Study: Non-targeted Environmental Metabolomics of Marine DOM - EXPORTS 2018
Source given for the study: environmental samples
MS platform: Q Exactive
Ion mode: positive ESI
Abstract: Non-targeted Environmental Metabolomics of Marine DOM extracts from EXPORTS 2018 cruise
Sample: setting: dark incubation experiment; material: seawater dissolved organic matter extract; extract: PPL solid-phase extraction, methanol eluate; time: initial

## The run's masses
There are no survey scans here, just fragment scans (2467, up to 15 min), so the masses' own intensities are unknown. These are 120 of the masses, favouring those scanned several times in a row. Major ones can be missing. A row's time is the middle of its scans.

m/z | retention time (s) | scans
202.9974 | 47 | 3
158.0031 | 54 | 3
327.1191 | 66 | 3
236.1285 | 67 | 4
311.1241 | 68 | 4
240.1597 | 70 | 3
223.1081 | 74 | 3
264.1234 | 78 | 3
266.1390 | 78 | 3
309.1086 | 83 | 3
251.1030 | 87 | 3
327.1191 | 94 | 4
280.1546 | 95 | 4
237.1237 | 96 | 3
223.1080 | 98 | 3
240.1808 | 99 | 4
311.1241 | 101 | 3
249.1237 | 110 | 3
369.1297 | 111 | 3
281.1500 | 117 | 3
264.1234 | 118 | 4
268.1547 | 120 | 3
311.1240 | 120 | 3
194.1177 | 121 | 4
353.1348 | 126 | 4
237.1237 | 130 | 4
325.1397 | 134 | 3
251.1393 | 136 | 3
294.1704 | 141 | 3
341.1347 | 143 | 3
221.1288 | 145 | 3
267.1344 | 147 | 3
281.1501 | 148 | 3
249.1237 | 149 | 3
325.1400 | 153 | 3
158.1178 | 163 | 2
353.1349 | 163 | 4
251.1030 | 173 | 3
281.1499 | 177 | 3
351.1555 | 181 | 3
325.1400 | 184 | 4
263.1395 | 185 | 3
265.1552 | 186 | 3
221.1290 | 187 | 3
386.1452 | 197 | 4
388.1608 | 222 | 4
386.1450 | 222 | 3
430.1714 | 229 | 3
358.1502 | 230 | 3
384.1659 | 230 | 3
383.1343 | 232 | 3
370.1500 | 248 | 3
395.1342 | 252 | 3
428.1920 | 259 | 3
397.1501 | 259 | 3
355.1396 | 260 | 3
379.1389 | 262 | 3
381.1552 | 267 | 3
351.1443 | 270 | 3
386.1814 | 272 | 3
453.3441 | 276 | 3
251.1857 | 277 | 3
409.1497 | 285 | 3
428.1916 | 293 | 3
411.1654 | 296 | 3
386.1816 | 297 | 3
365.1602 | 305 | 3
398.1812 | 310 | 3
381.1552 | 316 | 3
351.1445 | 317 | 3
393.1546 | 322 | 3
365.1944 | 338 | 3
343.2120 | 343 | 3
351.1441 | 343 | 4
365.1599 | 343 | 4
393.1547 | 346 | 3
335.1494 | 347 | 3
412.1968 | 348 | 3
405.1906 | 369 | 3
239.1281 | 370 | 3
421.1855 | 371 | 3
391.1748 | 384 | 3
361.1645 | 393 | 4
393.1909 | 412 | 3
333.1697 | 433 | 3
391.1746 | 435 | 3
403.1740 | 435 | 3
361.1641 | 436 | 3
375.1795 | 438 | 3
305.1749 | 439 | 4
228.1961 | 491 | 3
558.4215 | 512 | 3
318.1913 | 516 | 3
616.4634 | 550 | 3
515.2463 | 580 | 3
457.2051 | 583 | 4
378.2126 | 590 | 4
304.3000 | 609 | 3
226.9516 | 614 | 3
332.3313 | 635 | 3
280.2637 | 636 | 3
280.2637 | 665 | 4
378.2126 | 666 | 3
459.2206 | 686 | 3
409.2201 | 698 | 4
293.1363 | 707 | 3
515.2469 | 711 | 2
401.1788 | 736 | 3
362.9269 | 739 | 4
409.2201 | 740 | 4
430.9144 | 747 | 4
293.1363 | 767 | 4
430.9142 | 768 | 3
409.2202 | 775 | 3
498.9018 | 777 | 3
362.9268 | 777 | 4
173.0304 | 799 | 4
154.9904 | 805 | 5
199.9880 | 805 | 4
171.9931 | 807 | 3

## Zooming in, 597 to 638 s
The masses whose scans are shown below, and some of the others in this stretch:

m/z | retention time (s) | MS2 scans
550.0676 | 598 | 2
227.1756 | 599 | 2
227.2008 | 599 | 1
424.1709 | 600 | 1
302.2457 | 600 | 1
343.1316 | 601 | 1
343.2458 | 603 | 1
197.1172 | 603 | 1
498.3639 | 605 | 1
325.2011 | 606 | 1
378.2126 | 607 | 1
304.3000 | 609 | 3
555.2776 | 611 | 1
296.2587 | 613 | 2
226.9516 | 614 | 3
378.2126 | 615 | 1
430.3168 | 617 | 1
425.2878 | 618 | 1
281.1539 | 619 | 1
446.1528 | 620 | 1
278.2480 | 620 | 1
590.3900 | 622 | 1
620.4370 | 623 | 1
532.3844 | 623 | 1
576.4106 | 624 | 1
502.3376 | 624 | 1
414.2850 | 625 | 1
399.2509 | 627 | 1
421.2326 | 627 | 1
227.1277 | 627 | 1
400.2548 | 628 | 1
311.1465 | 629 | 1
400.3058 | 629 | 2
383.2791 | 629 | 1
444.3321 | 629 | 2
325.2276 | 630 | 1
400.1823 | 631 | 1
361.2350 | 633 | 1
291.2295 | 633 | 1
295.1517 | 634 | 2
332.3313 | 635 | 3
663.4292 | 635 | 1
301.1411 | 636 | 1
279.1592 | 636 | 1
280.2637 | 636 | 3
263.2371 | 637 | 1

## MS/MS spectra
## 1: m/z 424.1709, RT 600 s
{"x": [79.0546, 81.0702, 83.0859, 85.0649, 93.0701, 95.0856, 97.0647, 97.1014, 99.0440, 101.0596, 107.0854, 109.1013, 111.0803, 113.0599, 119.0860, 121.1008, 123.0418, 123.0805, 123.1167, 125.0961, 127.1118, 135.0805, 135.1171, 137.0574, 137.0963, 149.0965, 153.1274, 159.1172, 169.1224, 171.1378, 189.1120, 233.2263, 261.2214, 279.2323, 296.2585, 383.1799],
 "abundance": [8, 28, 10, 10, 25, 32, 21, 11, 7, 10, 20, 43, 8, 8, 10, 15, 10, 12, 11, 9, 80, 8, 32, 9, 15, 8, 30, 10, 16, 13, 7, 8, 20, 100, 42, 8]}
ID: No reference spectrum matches. Candidate ion formulas, none certain: C21H31NO4PS+, score 0.11. Small ions: 171.1378 C10H19O2+, 169.1224 C10H17O2+, 159.1172 C12H15+, 153.1274 C10H17O+, 149.0965 C10H13O+, 137.0963 C9H13O+, 135.1171 C10H15+, 135.0805 C9H11O+, 127.1118 C8H15O+, 125.0961 C8H13O+, 123.1167 C9H15+, 121.1008 C9H13+, 119.0860 C9H11+, 113.0599 C6H9O2+, 111.0803 C7H11O+, 109.1013 C8H13+, 107.0854 C8H11+, 101.0596 C5H9O2+, 99.0440 C5H7O2+, 97.1014 C7H13+, 97.0647 C6H9O+, 95.0856 C7H11+, 93.0701 C7H9+, 85.0649 C5H9O+, 83.0859 C6H11+, 81.0702 C6H9+, 79.0546 C6H7+.

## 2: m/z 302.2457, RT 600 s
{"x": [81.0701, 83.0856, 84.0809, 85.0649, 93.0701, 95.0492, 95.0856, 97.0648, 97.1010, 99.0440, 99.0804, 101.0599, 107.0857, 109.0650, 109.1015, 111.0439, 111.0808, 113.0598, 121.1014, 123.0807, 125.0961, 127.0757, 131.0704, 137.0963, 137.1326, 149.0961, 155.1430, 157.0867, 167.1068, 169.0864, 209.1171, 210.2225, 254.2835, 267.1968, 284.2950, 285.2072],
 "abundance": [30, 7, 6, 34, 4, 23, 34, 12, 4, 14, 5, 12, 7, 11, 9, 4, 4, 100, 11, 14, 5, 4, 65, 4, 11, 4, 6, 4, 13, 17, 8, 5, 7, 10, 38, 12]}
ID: Ion formula probably C18H33NNaO+. Another ion of the same compound would help confirm this. Estimated probability 0.67.
Peak assignments: 210.2225 C14H28N+; 155.1430 C10H19O+; 149.0961 C10H13O+; 137.1326 C10H17+; 137.0963 C9H13O+; 125.0961 C8H13O+; 121.1014 C9H13+; 111.0808 C7H11O+; 109.1015 C8H13+; 109.0650 C7H9O+; 107.0857 C8H11+; 99.0804 C6H11O+; 97.1010 C7H13+; 97.0648 C6H9O+; 95.0856 C7H11+; 95.0492 C6H7O+; 93.0701 C7H9+; 85.0649 C5H9O+; 84.0809 C5H10N+; 83.0856 C6H11+; 81.0701 C6H9+

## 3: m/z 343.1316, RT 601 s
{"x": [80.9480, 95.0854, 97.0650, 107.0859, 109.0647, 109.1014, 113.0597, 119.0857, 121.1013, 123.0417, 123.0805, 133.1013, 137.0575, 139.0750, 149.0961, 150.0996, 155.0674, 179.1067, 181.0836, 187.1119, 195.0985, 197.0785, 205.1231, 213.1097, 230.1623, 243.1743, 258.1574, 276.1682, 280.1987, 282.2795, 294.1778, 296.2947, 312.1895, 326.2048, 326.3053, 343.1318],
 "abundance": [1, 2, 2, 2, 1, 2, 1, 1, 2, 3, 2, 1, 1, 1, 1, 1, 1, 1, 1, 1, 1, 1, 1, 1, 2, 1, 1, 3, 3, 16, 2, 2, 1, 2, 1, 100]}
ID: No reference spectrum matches. No confident formula. Small ions: 149.0961 C10H13O+, 133.1013 C10H13+, 121.1013 C9H13+, 119.0857 C9H11+, 113.0597 C6H9O2+, 109.1014 C8H13+, 109.0647 C7H9O+, 107.0859 C8H11+, 97.0650 C6H9O+, 95.0854 C7H11+.

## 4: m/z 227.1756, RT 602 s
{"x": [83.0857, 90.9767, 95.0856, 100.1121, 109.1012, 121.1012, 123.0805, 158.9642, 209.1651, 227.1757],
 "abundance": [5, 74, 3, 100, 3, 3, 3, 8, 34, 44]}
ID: [M+H]+ of C12H22N2O2; best candidate, uncertain: 1,8-diazacyclotetradecane-2,7-dione, O=C1CCCCC(=O)NCCCCCCN1. A better scan would help confirm this. Estimated probability 0.59.
Peak assignments: 227.1757 C12H23N2O2+ precursor; 209.1651 C12H21N2O+; 100.1121 C6H14N+; 83.0857 C6H11+
Structure candidates for C12H22N2O2 [M+H]+, most likely first: 1,8-diazacyclotetradecane-2,7-dione, O=C1CCCCC(=O)NCCCCCCN1 59%; not listed 41%

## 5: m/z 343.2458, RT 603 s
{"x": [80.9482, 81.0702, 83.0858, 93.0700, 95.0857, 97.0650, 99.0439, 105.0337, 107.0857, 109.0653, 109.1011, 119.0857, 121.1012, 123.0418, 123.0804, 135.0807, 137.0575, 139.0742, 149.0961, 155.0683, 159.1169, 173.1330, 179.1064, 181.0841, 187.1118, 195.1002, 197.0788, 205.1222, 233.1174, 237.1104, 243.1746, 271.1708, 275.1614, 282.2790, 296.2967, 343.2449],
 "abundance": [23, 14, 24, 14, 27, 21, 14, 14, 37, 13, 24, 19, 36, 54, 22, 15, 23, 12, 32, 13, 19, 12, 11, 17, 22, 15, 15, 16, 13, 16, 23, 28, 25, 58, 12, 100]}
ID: C17H36NaO5+; most likely C17H36O5 as [M+Na]+. No structure assigned. Another ion of the same compound would help confirm this. Estimated probability 0.84.
Peak assignments: 343.2449 C17H36NaO5+ precursor; 173.1330 C13H17+; 159.1169 C12H15+; 155.0683 C6H12NaO3+; 149.0961 C10H13O+; 135.0807 C9H11O+; 121.1012 C9H13+; 119.0857 C9H11+; 109.1011 C8H13+; 109.0653 C7H9O+; 107.0857 C8H11+; 99.0439 C5H7O2+; 97.0650 C6H9O+; 95.0857 C7H11+; 93.0700 C7H9+; 83.0858 C6H11+; 81.0702 C6H9+

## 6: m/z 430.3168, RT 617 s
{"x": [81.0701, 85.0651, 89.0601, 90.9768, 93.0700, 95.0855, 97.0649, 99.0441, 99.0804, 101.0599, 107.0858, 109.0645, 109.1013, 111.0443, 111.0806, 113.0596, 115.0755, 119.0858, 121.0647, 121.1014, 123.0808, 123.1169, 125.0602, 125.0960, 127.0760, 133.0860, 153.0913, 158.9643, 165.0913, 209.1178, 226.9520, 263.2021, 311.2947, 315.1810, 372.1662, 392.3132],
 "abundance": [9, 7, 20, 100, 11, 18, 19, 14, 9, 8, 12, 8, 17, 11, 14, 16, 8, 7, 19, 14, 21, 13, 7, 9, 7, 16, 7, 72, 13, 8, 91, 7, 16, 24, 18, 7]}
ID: C23H44NO6+; most likely C23H40O6 as [M+NH4]+. No structure assigned. A better scan would help confirm this. Estimated probability 0.91.
Peak assignments: 315.1810 C16H27O6+; 311.2947 C20H39O2+; 209.1178 C12H17O3+; 165.0913 C10H13O2+; 153.0913 C9H13O2+; 127.0760 C7H11O2+; 125.0960 C8H13O+; 125.0602 C7H9O2+; 123.1169 C9H15+; 121.1014 C9H13+; 121.0647 C8H9O+; 119.0858 C9H11+; 115.0755 C6H11O2+; 113.0596 C6H9O2+; 111.0806 C7H11O+; 111.0443 C6H7O2+; 109.1013 C8H13+; 109.0645 C7H9O+; 107.0858 C8H11+; 101.0599 C5H9O2+; 99.0804 C6H11O+; 99.0441 C5H7O2+; 97.0649 C6H9O+; 95.0855 C7H11+; 93.0700 C7H9+; 85.0651 C5H9O+; 81.0701 C6H9+

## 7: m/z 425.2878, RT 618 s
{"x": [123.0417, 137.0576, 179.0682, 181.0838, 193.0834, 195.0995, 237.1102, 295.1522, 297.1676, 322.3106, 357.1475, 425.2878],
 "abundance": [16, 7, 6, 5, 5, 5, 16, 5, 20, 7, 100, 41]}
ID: Ion formula probably C22H42NaO6+.

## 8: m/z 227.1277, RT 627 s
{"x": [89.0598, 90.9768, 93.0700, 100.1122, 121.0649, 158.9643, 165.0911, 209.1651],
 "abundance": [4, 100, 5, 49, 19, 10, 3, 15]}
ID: Ion formula probably C12H19O4+. Much of the strong signal is not assigned to this ion.

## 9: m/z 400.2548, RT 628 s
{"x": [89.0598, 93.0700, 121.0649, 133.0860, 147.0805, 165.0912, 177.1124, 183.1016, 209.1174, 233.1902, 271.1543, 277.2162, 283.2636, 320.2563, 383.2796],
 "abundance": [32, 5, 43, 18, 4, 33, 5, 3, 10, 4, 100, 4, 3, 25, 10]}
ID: The ion is C18H40O7P+. Estimated probability 0.97. Class: Organic phosphoric acids and derivatives. What was isolated is the M+1 isotope of that ion.

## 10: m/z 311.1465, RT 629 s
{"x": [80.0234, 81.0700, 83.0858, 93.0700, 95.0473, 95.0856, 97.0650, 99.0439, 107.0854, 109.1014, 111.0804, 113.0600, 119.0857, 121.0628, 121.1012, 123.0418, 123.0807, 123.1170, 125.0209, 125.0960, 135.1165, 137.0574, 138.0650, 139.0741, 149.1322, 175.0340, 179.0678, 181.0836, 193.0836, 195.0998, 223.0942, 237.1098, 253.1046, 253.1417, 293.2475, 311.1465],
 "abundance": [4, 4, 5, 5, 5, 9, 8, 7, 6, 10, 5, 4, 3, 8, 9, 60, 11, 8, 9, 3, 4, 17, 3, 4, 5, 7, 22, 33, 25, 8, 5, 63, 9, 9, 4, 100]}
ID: C14H24NaO6+; most likely C14H24O6 as [M+Na]+. No structure assigned. Estimated probability 0.85.
Peak assignments: 311.1465 C14H24NaO6+ precursor; 253.1417 C12H22NaO4+; 253.1046 C11H18NaO5+; 237.1098 C11H18NaO4+; 223.0942 C10H16NaO4+; 195.0998 C9H16NaO3+; 193.0836 C9H14NaO3+; 181.0836 C8H14NaO3+; 179.0678 C8H12NaO3+; 149.1322 C11H17+; 137.0574 C6H10NaO2+; 135.1165 C10H15+; 125.0960 C8H13O+; 125.0209 C4H6NaO3+; 123.1170 C9H15+; 123.0418 C5H8NaO2+; 121.1012 C9H13+; 121.0628 C6H10NaO+; 119.0857 C9H11+; 113.0600 C6H9O2+; 111.0804 C7H11O+; 109.1014 C8H13+; 107.0854 C8H11+; 99.0439 C5H7O2+; 97.0650 C6H9O+; 95.0856 C7H11+; 95.0473 C4H8NaO+; 93.0700 C7H9+; 83.0858 C6H11+; 81.0700 C6H9+

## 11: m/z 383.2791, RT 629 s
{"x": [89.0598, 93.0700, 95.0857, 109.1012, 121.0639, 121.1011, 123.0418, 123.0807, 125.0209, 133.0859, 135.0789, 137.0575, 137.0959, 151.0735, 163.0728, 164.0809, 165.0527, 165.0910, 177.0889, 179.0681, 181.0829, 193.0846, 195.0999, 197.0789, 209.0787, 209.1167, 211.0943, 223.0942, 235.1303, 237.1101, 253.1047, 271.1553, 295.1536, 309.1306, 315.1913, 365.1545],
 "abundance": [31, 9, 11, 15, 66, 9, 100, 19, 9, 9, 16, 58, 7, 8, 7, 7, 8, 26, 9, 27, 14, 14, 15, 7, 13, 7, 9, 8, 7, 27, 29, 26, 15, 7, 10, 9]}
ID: The ion is C22H39O5+. A better scan would help confirm this.

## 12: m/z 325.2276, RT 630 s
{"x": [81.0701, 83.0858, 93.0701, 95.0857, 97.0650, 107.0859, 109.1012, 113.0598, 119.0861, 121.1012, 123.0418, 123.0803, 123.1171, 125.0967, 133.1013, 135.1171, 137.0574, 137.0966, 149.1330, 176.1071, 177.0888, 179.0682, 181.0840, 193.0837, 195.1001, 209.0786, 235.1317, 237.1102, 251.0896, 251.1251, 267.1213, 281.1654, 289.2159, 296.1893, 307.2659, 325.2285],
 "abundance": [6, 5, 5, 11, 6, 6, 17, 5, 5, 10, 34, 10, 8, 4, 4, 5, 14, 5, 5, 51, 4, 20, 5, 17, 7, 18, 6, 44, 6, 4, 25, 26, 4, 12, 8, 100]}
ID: The ion is C21H29N2O+.

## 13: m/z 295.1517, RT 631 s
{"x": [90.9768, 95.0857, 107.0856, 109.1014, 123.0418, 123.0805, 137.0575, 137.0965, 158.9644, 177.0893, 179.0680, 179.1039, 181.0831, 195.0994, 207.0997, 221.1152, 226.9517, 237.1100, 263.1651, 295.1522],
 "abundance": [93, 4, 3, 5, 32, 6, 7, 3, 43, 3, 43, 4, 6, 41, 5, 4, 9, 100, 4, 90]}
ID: Ion formula probably C14H24NaO5+. Estimated probability 0.58.
Peak assignments: 295.1522 C14H24NaO5+ precursor; 237.1100 C11H18NaO4+; 221.1152 C11H18NaO3+; 207.0997 C10H16NaO3+; 195.0994 C9H16NaO3+; 181.0831 C8H14NaO3+; 179.0680 C8H12NaO3+; 137.0575 C6H10NaO2+; 123.0418 C5H8NaO2+; 109.1014 C8H13+

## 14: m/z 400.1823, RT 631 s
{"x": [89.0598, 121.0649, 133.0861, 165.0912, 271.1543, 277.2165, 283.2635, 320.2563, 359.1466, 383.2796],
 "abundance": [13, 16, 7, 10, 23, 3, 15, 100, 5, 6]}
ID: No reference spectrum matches. No confident formula. Small ions: 165.0912 C10H13O2+, 133.0861 C6H13O3+, 121.0649 C8H9O+, 89.0598 C4H9O2+.

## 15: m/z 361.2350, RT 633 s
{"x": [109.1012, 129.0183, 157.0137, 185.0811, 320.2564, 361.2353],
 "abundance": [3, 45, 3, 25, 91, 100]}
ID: Ion formula probably C20H34NaO4+. Another ion of the same compound would help confirm this.

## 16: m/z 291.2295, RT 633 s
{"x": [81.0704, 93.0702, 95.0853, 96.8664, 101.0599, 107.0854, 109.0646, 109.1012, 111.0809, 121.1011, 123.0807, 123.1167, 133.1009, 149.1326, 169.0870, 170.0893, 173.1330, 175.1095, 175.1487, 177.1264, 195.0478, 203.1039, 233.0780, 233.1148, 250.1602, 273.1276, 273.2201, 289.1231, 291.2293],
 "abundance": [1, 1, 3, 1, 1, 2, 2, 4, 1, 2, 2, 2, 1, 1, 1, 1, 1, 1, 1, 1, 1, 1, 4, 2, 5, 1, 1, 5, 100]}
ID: The ion is C17H32NaO2+. Another ion of the same compound would help confirm this.

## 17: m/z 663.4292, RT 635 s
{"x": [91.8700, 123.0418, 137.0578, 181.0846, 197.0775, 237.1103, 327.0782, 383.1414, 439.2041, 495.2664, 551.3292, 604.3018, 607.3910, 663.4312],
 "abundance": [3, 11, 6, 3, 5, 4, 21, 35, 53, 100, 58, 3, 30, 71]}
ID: The ion is C32H64NaO12+. Another ion of the same compound would help confirm this. Much of the strong signal is not assigned to this ion.

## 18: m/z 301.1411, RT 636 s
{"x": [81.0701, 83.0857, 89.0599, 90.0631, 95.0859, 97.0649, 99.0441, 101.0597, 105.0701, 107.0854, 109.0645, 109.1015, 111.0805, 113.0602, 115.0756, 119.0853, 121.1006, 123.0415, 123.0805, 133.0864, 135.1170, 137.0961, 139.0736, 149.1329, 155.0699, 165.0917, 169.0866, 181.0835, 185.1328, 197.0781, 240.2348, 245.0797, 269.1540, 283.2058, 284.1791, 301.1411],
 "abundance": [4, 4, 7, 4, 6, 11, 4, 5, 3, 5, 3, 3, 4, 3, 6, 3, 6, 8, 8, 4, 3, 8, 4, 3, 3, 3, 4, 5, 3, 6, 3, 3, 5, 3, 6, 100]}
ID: Ion formula probably C16H22NaO4+. Estimated probability 0.88.
Peak assignments: 301.1411 C16H22NaO4+ precursor; 197.0781 C8H14NaO4+; 185.1328 C14H17+; 181.0835 C8H14NaO3+; 169.0866 C9H13O3+; 165.0917 C10H13O2+; 155.0699 C8H11O3+; 149.1329 C11H17+; 139.0736 C6H12NaO2+; 137.0961 C9H13O+; 135.1170 C10H15+; 123.0415 C5H8NaO2+; 121.1006 C9H13+; 119.0853 C9H11+; 115.0756 C6H11O2+; 113.0602 C6H9O2+; 111.0805 C7H11O+; 109.1015 C8H13+; 109.0645 C7H9O+; 107.0854 C8H11+; 105.0701 C8H9+; 101.0597 C5H9O2+; 99.0441 C5H7O2+; 97.0649 C6H9O+; 95.0859 C7H11+; 83.0857 C6H11+; 81.0701 C6H9+

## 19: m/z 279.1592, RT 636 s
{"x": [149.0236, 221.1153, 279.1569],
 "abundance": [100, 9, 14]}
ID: C16H23O4+; most likely C16H22O4 as [M+H]+. No structure assigned. Estimated probability 0.96. Class: Benzene and substituted derivatives.
Peak assignments: 279.1569 C16H23O4+ precursor; 149.0236 C8H5O3+

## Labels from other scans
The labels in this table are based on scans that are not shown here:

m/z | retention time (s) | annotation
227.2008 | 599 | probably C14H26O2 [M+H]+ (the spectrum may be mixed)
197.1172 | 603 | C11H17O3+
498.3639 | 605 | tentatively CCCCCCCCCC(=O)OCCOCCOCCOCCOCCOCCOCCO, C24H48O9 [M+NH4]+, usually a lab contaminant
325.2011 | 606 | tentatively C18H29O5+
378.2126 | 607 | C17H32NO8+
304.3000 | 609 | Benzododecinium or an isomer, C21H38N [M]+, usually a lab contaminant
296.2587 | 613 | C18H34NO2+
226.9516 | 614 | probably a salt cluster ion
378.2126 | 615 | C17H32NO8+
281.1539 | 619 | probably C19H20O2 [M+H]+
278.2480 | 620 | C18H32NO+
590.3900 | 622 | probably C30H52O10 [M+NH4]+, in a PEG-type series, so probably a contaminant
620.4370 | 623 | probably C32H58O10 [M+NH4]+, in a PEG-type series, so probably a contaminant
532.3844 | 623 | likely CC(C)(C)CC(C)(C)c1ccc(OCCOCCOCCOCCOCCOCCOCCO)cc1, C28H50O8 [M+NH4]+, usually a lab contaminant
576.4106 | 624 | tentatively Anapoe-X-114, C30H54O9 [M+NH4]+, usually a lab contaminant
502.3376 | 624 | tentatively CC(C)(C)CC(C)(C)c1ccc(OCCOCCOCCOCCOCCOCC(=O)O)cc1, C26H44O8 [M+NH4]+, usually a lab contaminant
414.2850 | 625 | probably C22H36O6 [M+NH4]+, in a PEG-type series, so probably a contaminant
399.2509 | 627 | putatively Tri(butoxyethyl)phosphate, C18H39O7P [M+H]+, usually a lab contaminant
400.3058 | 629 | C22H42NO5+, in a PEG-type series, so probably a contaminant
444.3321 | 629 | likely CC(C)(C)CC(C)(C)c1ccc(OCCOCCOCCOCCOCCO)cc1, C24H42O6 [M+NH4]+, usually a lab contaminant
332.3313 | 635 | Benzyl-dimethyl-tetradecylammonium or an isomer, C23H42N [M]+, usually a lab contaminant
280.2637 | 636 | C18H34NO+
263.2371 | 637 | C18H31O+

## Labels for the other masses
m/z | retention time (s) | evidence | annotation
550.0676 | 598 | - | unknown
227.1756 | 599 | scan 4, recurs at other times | tentatively 1,8-diazacyclotetradecane-2,7-dione, C12H22N2O2 [M+H]+, usually a lab contaminant (perhaps background, or a peak's tail)
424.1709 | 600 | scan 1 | unknown
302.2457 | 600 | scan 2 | tentatively C18H33NNaO+
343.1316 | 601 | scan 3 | unknown
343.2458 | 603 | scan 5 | probably C17H36O5 [M+Na]+
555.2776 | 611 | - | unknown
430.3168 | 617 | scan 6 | probably C23H40O6 [M+NH4]+
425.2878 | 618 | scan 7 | tentatively C22H42NaO6+
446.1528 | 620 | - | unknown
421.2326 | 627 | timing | probably [M+Na]+ of the molecule that gives 399.2509 (putatively Tri(butoxyethyl)phosphate), usually a lab contaminant
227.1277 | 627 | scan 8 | tentatively C12H19O4+ (the spectrum may be mixed)
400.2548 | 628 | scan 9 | perhaps an isotope peak of C18H40O7P+
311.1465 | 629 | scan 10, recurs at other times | probably C14H24O6 [M+Na]+ (perhaps background, or a peak's tail)
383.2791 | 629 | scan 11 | probably C22H39O5+
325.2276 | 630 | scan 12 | probably C21H29N2O+
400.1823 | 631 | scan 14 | unknown
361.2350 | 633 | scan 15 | tentatively C20H34NaO4+
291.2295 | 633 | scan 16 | probably C17H32NaO2+
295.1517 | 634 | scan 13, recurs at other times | tentatively C14H24NaO5+ (perhaps background, or a peak's tail)
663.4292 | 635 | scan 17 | probably C32H64NaO12+ (the spectrum may be mixed)
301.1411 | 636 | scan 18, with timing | probably [M+Na]+ of the molecule that gives 279.1592 (C16H22O4)
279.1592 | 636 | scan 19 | probably C16H22O4 [M+H]+

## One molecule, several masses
- At 627 s, 2 masses probably come from one molecule, putatively Tri(butoxyethyl)phosphate (C18H39O7P), usually a lab contaminant: 399.2509 [M+H]+ and 421.2326 [M+Na]+.
- At 636 s, 2 masses probably come from one molecule, C16H22O4: 279.1592 [M+H]+ and 301.1411 [M+Na]+.